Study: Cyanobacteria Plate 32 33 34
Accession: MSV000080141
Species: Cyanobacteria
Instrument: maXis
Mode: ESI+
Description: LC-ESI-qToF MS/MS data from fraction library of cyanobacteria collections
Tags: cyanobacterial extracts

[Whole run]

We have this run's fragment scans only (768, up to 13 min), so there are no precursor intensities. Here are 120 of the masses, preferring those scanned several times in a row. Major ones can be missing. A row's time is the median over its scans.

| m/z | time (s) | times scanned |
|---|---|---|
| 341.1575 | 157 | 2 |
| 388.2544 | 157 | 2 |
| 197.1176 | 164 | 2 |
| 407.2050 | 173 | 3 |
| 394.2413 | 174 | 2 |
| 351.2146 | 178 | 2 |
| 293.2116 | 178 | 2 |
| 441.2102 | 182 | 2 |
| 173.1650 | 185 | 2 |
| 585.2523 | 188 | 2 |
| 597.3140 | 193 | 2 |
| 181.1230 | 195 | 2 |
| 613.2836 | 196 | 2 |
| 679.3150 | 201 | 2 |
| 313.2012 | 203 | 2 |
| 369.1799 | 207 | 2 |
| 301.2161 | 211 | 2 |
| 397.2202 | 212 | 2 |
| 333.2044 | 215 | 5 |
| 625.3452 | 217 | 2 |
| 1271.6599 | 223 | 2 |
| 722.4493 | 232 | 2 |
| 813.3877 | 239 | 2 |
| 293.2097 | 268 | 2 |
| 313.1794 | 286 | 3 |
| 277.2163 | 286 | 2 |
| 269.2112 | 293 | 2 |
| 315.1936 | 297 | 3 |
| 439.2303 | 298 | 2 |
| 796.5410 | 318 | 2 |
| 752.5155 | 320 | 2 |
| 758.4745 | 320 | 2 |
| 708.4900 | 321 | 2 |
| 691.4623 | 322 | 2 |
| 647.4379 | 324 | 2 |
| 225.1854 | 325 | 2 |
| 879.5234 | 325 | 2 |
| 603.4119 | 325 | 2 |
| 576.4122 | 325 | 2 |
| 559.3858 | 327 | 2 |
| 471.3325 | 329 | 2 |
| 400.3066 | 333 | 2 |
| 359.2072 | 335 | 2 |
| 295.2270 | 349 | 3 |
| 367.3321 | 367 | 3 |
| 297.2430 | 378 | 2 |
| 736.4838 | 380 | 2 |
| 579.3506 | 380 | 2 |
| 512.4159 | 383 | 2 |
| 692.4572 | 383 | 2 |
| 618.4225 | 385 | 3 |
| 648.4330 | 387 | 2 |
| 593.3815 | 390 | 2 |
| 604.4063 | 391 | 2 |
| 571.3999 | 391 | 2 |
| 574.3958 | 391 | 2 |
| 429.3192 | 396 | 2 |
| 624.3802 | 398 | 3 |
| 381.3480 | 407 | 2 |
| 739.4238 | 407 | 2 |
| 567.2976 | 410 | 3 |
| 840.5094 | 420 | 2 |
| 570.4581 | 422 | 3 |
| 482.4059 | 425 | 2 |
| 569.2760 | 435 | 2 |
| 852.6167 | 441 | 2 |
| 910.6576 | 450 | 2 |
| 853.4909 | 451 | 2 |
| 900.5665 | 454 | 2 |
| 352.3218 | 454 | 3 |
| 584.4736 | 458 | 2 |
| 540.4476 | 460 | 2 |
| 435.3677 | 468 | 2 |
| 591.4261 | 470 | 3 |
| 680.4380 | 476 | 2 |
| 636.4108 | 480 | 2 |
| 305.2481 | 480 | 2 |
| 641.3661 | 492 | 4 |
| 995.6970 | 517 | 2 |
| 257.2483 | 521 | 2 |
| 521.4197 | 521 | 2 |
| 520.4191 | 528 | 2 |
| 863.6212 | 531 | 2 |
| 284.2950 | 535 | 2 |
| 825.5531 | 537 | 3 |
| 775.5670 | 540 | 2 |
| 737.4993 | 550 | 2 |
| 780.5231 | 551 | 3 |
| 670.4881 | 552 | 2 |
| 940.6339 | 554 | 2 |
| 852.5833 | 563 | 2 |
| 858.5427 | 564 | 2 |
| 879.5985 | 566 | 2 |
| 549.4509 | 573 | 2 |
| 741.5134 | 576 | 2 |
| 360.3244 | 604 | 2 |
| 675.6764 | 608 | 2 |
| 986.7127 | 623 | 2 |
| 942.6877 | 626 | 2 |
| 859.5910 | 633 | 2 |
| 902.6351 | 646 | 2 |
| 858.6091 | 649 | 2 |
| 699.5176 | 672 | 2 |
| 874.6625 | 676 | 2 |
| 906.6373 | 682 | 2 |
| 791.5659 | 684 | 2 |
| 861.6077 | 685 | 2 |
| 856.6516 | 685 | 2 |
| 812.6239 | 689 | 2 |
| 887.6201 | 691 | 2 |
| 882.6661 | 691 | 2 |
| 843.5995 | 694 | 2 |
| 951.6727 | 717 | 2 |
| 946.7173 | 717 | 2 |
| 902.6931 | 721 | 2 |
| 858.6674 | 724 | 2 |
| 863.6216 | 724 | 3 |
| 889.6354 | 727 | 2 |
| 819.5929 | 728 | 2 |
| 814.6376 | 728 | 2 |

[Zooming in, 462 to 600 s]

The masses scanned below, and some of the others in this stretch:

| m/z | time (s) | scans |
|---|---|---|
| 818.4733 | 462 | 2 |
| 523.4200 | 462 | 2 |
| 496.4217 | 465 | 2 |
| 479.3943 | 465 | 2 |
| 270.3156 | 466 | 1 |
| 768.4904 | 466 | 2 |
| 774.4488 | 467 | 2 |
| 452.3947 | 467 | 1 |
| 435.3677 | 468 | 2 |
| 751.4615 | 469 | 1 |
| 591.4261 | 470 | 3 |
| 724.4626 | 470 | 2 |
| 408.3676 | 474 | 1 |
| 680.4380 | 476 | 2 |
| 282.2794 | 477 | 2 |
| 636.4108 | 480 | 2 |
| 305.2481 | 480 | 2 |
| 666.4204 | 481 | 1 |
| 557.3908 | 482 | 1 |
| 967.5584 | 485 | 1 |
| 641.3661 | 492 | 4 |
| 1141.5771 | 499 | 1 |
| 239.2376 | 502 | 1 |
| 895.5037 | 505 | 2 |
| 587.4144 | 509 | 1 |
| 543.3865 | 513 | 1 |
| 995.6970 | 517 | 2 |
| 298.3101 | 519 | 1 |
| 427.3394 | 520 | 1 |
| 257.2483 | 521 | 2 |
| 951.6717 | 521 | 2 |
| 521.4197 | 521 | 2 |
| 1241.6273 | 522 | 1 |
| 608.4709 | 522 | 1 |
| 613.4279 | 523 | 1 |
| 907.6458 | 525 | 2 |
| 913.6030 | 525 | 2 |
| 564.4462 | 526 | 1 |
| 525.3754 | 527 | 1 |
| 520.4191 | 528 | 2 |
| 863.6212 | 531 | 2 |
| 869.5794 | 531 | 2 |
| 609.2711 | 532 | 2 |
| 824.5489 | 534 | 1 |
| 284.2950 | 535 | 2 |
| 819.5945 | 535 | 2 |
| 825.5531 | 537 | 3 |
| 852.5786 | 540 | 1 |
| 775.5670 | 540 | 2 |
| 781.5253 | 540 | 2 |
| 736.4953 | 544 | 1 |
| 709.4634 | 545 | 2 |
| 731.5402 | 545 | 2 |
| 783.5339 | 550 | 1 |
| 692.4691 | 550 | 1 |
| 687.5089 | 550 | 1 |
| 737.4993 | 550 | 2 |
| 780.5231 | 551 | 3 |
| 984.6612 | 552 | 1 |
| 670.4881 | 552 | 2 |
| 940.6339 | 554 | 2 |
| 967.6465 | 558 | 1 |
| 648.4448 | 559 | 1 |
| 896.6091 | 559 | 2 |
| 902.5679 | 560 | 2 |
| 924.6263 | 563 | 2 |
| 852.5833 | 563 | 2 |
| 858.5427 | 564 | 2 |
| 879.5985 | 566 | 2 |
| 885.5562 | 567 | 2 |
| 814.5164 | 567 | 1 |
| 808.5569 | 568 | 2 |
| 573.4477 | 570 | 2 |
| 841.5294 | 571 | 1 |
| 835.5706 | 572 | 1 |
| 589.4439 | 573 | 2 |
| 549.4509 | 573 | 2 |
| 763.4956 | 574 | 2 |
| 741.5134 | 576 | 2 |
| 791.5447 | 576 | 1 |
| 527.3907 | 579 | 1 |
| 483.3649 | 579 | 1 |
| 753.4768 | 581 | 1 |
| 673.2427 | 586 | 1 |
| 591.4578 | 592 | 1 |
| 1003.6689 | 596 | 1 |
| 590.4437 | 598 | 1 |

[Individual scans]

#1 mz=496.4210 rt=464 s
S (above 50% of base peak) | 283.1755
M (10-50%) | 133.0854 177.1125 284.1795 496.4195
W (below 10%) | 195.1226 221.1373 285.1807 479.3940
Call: Ion C26H58NO7+, likely [M+NH4]+ of C26H54O7; structure open.
Peaks:
- 496.4195: precursor
- 479.3940: C26H55O7+
- 283.1755: C12H27O7+
Chance of each structure for C26H54O7 [M+NH4]+:
- 3,6,9,12,15,18-Hexaoxadotriacontan-1-ol, CCCCCCCCCCCCCCOCCOCCOCCOCCOCCOCCO 28%
- CCCCCCCCCCCCC(C)OCCOCCOCCOCCOCCOCCO (in silico) 5%
- something else 67%

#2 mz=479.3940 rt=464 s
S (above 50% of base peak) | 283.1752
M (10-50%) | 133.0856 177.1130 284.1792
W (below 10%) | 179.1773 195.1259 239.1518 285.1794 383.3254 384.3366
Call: Elutes with scan 1, and the two masses fit one molecule, C26H54O7, as [M+NH4]+ there and [M+H]+ here. The ion is then C26H55O7+.
Peaks:
- 283.1752: C12H27O7+
Chance of each structure for C26H54O7 [M+H]+:
- CCCCCCCCCCCCC(C)OCCOCCOCCOCCOCCOCCO (in silico) 12%
- 3,6,9,12,15,18-Hexaoxadotriacontan-1-ol, CCCCCCCCCCCCCCOCCOCCOCCOCCOCCOCCO 12%
- something else 76%

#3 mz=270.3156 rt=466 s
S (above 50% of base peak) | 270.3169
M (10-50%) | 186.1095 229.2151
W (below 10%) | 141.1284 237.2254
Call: Composition C18H40N+; not identified further.

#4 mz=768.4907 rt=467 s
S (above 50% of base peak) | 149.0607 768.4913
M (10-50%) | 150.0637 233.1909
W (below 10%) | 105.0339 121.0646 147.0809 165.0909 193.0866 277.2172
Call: Ion C41H70NO12+, likely [M+NH4]+ of C41H66O12; structure open. Class: Benzene and substituted derivatives.
Peaks:
- 768.4913: precursor
- 277.2172: C18H29O2+
- 233.1909: C16H25O+
- 149.0607: C9H9O2+
- 105.0339: C7H5O+
Chance of each structure for C41H66O12 [M+NH4]+:
- CCCCCCCCc1ccc(OCCOCCOCCOCCOCCOCCOCCOCCOCCOCCOC(=O)c2ccccc2)cc1 46%
- CC(C)(C)CC(C)(C)c1ccc(OCCOCCOCCOCCOCCOCCOCCOCCOCCOCCOC(=O)c2ccccc2)cc1 (in silico) 7%
- something else 47%

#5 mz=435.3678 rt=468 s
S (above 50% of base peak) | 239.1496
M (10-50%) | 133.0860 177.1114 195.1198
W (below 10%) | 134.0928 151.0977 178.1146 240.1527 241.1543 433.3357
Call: Tentatively CCCCCCCCCCCCCCOCCOCCOCCOCCOCCO or a related isomer (C24H50O6, [M+H]+). Class: Organooxygen compounds.
Peaks:
- 239.1496: C10H23O6+

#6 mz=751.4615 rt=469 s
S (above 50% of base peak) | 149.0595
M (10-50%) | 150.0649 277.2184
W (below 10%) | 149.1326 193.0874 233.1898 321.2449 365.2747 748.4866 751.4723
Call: Elutes with scan 4, and together they fit one molecule, C41H66O12, as [M+NH4]+ there and [M+H]+ here. The ion is then C41H67O12+.
Peaks:
- 233.1898: C16H25O+
- 149.1326: C11H17+
- 149.0595: C9H9O2+
Chance of each structure for C41H66O12 [M+H]+:
- CCCCCCCCc1ccc(OCCOCCOCCOCCOCCOCCOCCOCCOCCOCCOC(=O)c2ccccc2)cc1 13%
- something else 87%

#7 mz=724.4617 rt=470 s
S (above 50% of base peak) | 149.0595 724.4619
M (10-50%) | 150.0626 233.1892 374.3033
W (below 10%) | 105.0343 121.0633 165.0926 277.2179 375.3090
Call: Ion C39H66NO11+, likely [M+NH4]+ of C39H62O11; structure open. Class: Benzene and substituted derivatives.
Peaks:
- 724.4619: precursor
- 374.3033: C24H40NO2+
- 277.2179: C18H29O2+
- 233.1892: C16H25O+
- 149.0595: C9H9O2+
- 105.0343: C7H5O+
Chance of each structure for C39H62O11 [M+NH4]+:
- CCCCCCCCc1ccc(OCCOCCOCCOCCOCCOCCOCCOCCOCCOC(=O)c2ccccc2)cc1 43%
- CC(C)(C)CC(C)(C)c1ccc(OCCOCCOCCOCCOCCOCCOCCOCCOCCOC(=O)c2ccccc2)cc1 (in silico) 8%
- something else 49%

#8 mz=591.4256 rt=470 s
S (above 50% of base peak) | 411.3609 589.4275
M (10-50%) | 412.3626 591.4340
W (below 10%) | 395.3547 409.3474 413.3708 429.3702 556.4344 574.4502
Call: Ion C35H59O7+, likely [M+H]+ of C35H58O7; structure open. Much of the strong signal is not assigned to this ion.

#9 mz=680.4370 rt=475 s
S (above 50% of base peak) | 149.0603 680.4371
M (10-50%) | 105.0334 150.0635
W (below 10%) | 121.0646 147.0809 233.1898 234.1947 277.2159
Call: Tentatively CCCCCCCCc1ccc(OCCOCCOCCOCCOCCOCCOCCOCCOC(=O)c2ccccc2)cc1 (C37H58O10, [M+NH4]+).
Peaks:
- 680.4371: precursor
- 233.1898: C16H25O+
- 149.0603: C9H9O2+
- 105.0334: C7H5O+
Chance of each structure for C37H58O10 [M+NH4]+:
- CCCCCCCCc1ccc(OCCOCCOCCOCCOCCOCCOCCOCCOC(=O)c2ccccc2)cc1 68%
- something else 32%

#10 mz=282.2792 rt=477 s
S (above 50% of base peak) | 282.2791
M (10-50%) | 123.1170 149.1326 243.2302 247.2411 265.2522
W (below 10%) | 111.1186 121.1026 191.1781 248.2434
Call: Ion C18H36NO+, likely [M+H]+ of C18H35NO; structure open.
Peaks:
- 282.2791: precursor
- 265.2522: C18H33O+
- 247.2411: C18H31+
- 149.1326: C11H17+
- 123.1170: C9H15+

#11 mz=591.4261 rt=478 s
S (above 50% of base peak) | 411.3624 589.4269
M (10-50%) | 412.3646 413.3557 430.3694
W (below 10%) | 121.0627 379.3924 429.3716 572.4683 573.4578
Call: Best ion formula, uncertain: C35H59O7+. Much of the strong signal is not assigned to this ion.

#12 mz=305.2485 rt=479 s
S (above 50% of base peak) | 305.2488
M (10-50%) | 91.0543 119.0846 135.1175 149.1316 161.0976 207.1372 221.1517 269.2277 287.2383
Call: Composition C20H33O2+; not identified further.
Peaks:
- 305.2488: precursor
- 287.2383: C20H31O+
- 269.2277: C20H29+
- 207.1372: C13H19O2+
- 149.1316: C11H17+
- 135.1175: C10H15+
- 119.0846: C9H11+
- 91.0543: C7H7+

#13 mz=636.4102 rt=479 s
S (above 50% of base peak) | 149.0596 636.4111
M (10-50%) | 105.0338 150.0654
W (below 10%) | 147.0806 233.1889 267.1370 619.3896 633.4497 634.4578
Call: Ion C35H58NO9+, likely [M+NH4]+ of C35H54O9; structure open. Class: Benzene and substituted derivatives.
Peaks:
- 636.4111: precursor
- 233.1889: C16H25O+
- 149.0596: C9H9O2+
- 105.0338: C7H5O+
Chance of each structure for C35H54O9 [M+NH4]+:
- CC(C)(C)CC(C)(C)c1ccc(OCCOCCOCCOCCOCCOCCOCCOC(=O)c2ccccc2)cc1 (in silico) 17%
- CCCCCCCCc1ccc(OCCOCCOCCOCCOCCOCCOCCOC(=O)c2ccccc2)cc1 4%
- something else 79%

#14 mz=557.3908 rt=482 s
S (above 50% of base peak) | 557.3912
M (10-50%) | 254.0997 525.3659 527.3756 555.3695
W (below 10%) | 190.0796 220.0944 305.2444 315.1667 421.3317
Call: Ion C31H54N2NaO5+, likely [M+Na]+ of C31H54N2O5; structure open. A better scan would help confirm this.
Peaks:
- 557.3912: precursor
- 525.3659: C30H50N2NaO4+
- 421.3317: C26H45O4+
- 315.1667: C16H24N2NaO3+
- 254.0997: C10H17NNaO5+
- 220.0944: C10H15NNaO3+
Chance of each structure for C31H54N2O5 [M+Na]+:
- CCCCCCCCCC(C)=CC(CC=CCCC(=O)N(C)C(COC)C(=O)N1CCCC1C(C)=O)OC 22%
- something else 78%

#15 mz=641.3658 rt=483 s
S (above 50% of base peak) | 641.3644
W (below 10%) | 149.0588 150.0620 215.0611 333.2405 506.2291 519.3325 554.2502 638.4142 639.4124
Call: Best ion formula, uncertain: C35H54NaO9+.

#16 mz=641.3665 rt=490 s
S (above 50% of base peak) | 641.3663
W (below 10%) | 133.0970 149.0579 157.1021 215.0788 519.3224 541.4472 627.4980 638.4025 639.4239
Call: Best ion formula, uncertain: C35H54NaO9+. Another ion of the same compound would help confirm this.

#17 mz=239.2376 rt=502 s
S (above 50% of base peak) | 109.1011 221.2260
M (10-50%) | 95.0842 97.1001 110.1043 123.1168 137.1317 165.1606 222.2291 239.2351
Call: Ion C16H31O+, likely [M+H]+ of C16H30O; structure open.
Peaks:
- 239.2351: precursor
- 221.2260: C16H29+
- 137.1317: C10H17+
- 123.1168: C9H15+
- 109.1011: C8H13+
- 97.1001: C7H13+

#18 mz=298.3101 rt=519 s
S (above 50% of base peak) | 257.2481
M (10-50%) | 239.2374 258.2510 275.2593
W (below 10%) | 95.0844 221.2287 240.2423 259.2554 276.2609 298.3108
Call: Best ion formula, uncertain: C19H40NO+. Much of the strong signal is not assigned to this ion.

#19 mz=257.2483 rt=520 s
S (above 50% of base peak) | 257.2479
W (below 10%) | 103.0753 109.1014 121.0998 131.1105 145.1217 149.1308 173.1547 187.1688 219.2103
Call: Best ion formula, uncertain: C16H33O2+.

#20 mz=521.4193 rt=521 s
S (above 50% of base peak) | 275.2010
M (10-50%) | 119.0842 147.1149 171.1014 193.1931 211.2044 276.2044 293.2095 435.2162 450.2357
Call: Formula: undetermined. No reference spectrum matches.

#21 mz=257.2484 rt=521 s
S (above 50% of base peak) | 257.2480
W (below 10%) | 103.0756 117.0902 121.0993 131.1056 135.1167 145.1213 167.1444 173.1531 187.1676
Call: Ion C16H33O2+, likely [M+H]+ of C16H32O2; structure open.

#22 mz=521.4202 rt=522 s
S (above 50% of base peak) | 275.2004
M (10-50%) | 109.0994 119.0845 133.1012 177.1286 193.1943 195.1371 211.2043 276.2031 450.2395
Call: Fragments with one fitting formula: 133.1012 C10H13+. Formula: undetermined. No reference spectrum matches.

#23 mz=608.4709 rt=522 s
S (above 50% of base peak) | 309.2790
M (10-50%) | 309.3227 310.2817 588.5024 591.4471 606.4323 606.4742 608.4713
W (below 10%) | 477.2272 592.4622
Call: Formula: undetermined. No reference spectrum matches.

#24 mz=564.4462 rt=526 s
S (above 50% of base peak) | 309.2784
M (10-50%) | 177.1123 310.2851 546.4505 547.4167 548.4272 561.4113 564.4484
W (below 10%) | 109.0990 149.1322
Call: Losses from the precursor: NH3 to 547.4167. Formula candidates: C30H62NO8+ 0.64. If right, neutral C30H58O8, [M+NH4]+. If C30H62NO8+: assigned ions: 547.4167 C30H59O8+, 309.2784 C20H37O2+, 149.1322 C11H17+. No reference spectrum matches.

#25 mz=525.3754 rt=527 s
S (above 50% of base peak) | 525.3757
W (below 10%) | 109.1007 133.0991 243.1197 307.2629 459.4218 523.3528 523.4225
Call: Best ion formula, uncertain: C28H54NaO7+. A better scan would help confirm this.
Peaks:
- 525.3757: precursor
- 307.2629: C20H35O2+
- 243.1197: C10H20NaO5+
- 109.1007: C8H13+

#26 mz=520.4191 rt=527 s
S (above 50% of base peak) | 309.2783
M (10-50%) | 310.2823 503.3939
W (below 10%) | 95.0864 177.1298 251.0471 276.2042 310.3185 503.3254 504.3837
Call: Losses from the precursor: NH3 to 503.3939. Fragments with one fitting formula: 95.0864 C7H11+. Formula: undetermined. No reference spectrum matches.

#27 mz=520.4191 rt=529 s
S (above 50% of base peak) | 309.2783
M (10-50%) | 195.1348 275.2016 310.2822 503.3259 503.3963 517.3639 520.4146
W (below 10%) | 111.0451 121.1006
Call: Fragments with one fitting formula: 121.1006 C9H13+, 111.0451 C6H7O2+. Formula: undetermined. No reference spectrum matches.

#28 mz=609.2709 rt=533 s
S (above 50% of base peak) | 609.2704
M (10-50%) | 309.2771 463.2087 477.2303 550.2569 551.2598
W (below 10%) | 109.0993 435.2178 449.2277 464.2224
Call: Best ion formula, uncertain: C35H37N4O6+.

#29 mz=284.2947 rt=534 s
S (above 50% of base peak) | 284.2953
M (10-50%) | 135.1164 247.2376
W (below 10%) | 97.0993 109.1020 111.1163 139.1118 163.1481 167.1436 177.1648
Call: Best ion formula, uncertain: C18H38NO+. A better scan would help confirm this.

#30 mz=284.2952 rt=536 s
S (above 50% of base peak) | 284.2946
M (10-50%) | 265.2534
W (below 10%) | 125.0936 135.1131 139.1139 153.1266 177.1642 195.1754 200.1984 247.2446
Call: Composition C18H38NO+; not identified further. A better scan would help confirm this.

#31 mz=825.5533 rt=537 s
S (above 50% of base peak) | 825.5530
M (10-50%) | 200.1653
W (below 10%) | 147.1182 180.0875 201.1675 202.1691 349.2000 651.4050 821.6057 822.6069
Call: Formula: undetermined. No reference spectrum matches.

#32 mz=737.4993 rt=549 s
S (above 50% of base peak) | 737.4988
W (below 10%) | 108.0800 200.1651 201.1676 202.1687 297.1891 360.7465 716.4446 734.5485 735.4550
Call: Best ion formula, uncertain: C41H71NO8P+. The selected precursor is its M+1 isotope peak.

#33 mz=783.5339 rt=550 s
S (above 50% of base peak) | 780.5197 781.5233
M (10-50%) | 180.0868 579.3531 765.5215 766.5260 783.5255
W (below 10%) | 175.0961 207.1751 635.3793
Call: Losses from the precursor: H2O to 765.5215. Formula: undetermined. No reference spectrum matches.

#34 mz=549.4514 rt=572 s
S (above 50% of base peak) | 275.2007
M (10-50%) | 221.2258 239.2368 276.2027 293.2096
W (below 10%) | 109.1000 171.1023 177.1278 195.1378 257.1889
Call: Best ion formula, uncertain: C34H61O5+.
Peaks:
- 293.2096: C18H29O3+
- 275.2007: C18H27O2+
- 257.1889: C18H25O+
- 239.2368: C16H31O+
- 221.2258: C16H29+
- 195.1378: C12H19O2+
- 177.1278: C12H17O+
- 171.1023: C9H15O3+
- 109.1000: C8H13+

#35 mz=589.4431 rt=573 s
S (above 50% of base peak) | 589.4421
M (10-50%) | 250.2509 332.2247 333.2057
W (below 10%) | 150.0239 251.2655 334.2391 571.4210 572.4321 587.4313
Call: Best ion formula, uncertain: C34H62NaO6+. A better scan would help confirm this.

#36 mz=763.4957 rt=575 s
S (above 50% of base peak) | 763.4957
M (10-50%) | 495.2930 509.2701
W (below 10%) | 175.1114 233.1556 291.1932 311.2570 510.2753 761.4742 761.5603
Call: Formula: undetermined. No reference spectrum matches.

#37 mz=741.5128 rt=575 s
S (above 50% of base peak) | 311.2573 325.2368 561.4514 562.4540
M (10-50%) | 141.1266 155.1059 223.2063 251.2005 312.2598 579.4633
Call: Losses from the precursor: C6H12O6 to 561.4514. Formula candidates: C48H69O6+ 0.08. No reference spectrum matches.

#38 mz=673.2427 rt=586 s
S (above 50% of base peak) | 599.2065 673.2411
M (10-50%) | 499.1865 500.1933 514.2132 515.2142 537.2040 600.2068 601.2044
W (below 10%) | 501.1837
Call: Formula: undetermined. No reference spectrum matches.

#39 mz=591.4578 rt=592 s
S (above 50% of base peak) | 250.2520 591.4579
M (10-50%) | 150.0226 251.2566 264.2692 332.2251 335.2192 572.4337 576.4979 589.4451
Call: Tentatively the lipid HexCer 25:1;O2 (C31H59NO8, [M+NH4]+).

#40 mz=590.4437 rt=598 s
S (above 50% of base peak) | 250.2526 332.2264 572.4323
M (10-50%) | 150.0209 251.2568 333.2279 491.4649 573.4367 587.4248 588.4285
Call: Best ion formula, uncertain: C32H64NO6S+.
Peaks:
- 572.4323: C32H62NO5S+
- 332.2264: C17H34NO3S+
- 250.2526: C17H32N+
- 150.0209: C4H8NO3S+
Chance of each structure for C32H63NO6S [M+H]+:
- CC(C)CCCCCCCCCC=CC(O)C(CS(=O)(=O)O)NC(=O)C(O)CCCCCCCCCCC(C)C 29%
- CCCCCCCCCCCCC=CC(O)C(CS(=O)(=O)O)NC(=O)C(O)CCCCCCCCCCCCC 7%
- something else 64%

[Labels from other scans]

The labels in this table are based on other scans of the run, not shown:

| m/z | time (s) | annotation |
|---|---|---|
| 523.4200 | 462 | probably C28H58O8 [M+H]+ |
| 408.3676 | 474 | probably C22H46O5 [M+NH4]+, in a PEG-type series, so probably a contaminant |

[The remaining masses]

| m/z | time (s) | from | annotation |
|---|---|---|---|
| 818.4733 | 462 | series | probably an ethoxylated polymer, in a series with steps of C2H4O |
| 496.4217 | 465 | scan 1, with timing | probably [M+NH4]+ of the molecule that gives 479.3943 (C26H54O7) |
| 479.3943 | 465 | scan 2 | probably C26H54O7 [M+H]+ |
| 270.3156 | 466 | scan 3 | probably C18H40N+ |
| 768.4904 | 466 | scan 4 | probably C41H66O12 [M+NH4]+, in a PEG-type series, so probably a contaminant |
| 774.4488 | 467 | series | probably an ethoxylated polymer, in a series with steps of C2H4O |
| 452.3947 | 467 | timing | probably [M+NH4]+ of the molecule that gives 435.3677 (tentatively CCCCCCCCCCCCCCOCCOCCOCCOCCOCCO or an isomer), usually a lab contaminant |
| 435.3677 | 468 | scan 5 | tentatively CCCCCCCCCCCCCCOCCOCCOCCOCCOCCO or an isomer, C24H50O6 [M+H]+, usually a lab contaminant |
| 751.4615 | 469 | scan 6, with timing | probably [M+H]+ of the molecule that gives 768.4904 (C41H66O12), in a PEG-type series, so probably a contaminant |
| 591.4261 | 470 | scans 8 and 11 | probably C35H58O7 [M+H]+ (the spectrum may be mixed) |
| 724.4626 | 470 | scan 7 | probably C39H62O11 [M+NH4]+, in a PEG-type series, so probably a contaminant |
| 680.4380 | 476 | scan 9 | tentatively CCCCCCCCc1ccc(OCCOCCOCCOCCOCCOCCOCCOCCOC(=O)c2ccccc2)cc1, C37H58O10 [M+NH4]+, usually a lab contaminant |
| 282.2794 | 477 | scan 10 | probably C18H35NO [M+H]+ |
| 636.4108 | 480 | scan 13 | probably C35H54O9 [M+NH4]+, in a PEG-type series, so probably a contaminant |
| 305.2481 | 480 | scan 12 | C20H33O2+ |
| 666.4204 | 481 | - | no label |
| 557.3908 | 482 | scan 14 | probably C31H54N2O5 [M+Na]+ |
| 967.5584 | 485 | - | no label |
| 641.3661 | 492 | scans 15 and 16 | tentatively C35H54NaO9+ |
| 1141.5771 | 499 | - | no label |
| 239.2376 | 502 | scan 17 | probably C16H30O [M+H]+ |
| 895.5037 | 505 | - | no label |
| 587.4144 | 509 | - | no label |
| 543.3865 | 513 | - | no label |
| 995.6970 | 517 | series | probably an ethoxylated polymer, in a series with steps of C2H4O |
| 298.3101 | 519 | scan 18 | tentatively C19H40NO+ (the spectrum may be mixed) |
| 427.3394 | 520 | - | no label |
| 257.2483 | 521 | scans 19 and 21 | probably C16H32O2 [M+H]+ |
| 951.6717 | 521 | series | probably an ethoxylated polymer, in a series with steps of C2H4O |
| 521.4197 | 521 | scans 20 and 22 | no label |
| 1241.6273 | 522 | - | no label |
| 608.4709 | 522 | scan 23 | no label |
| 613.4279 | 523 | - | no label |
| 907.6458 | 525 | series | probably an ethoxylated polymer, in a series with steps of C2H4O |
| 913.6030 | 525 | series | probably an ethoxylated polymer, in a series with steps of C2H4O |
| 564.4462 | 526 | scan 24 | no label |
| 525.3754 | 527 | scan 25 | tentatively C28H54NaO7+ |
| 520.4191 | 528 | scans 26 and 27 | no label |
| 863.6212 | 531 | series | probably an ethoxylated polymer, in a series with steps of C2H4O |
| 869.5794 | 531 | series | probably an ethoxylated polymer, in a series with steps of C2H4O |
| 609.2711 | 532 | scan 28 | tentatively C35H37N4O6+ |
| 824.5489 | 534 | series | probably an ethoxylated polymer, in a series with steps of C2H4O |
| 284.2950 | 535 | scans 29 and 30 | tentatively C18H38NO+ |
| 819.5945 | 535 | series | probably an ethoxylated polymer, in a series with steps of C2H4O |
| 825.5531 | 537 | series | probably an ethoxylated polymer, in a series with steps of C2H4O |
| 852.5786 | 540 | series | probably an ethoxylated polymer, in a series with steps of C2H4O |
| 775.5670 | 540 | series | probably an ethoxylated polymer, in a series with steps of C2H4O |
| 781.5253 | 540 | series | probably an ethoxylated polymer, in a series with steps of C2H4O |
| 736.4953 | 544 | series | probably an ethoxylated polymer, in a series with steps of C2H4O |
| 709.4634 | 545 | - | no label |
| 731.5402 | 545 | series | probably an ethoxylated polymer, in a series with steps of C2H4O |
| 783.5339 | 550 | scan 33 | no label |
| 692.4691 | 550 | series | probably an ethoxylated polymer, in a series with steps of C2H4O |
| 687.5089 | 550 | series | probably an ethoxylated polymer, in a series with steps of C2H4O |
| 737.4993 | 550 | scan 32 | perhaps an isotope peak of C41H71NO8P+, in a PEG-type series, so probably a contaminant |
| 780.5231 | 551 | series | probably an ethoxylated polymer, in a series with steps of C2H4O |
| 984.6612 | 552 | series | probably an ethoxylated polymer, in a series with steps of C2H4O |
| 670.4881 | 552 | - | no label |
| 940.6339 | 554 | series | probably an ethoxylated polymer, in a series with steps of C2H4O |
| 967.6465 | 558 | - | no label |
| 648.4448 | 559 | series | probably an ethoxylated polymer, in a series with steps of C2H4O |
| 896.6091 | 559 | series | probably an ethoxylated polymer, in a series with steps of C2H4O |
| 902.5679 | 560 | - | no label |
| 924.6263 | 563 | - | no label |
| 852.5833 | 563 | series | probably an ethoxylated polymer, in a series with steps of C2H4O |
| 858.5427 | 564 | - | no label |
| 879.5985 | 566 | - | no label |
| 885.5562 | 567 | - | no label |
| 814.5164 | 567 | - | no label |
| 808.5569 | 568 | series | probably an ethoxylated polymer, in a series with steps of C2H4O |
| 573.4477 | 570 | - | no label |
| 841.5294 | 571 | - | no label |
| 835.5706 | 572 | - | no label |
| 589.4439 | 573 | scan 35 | tentatively C34H62NaO6+ |
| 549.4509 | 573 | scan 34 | tentatively C34H61O5+ |
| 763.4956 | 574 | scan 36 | no label |
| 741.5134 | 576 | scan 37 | no label |
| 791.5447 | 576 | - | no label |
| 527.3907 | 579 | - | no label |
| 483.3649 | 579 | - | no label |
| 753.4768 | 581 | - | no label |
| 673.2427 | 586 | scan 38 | no label |
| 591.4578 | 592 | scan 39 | tentatively HexCer 25:1;O2, C31H59NO8 [M+NH4]+ |
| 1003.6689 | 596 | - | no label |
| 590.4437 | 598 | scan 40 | tentatively C32H64NO6S+ |

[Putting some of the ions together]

- At 465 s, 2 masses probably come from one molecule, C26H54O7: 479.3943 [M+H]+ and 496.4217 [M+NH4]+.
- At 466 s, 2 masses probably come from one molecule, C41H66O12, in a PEG-type series, so probably a contaminant: 768.4904 [M+NH4]+ and 751.4615 [M+H]+.
- At 468 s, 2 masses probably come from one molecule, tentatively CCCCCCCCCCCCCCOCCOCCOCCOCCOCCO or an isomer (C24H50O6), usually a lab contaminant: 435.3677 [M+H]+ and 452.3947 [M+NH4]+.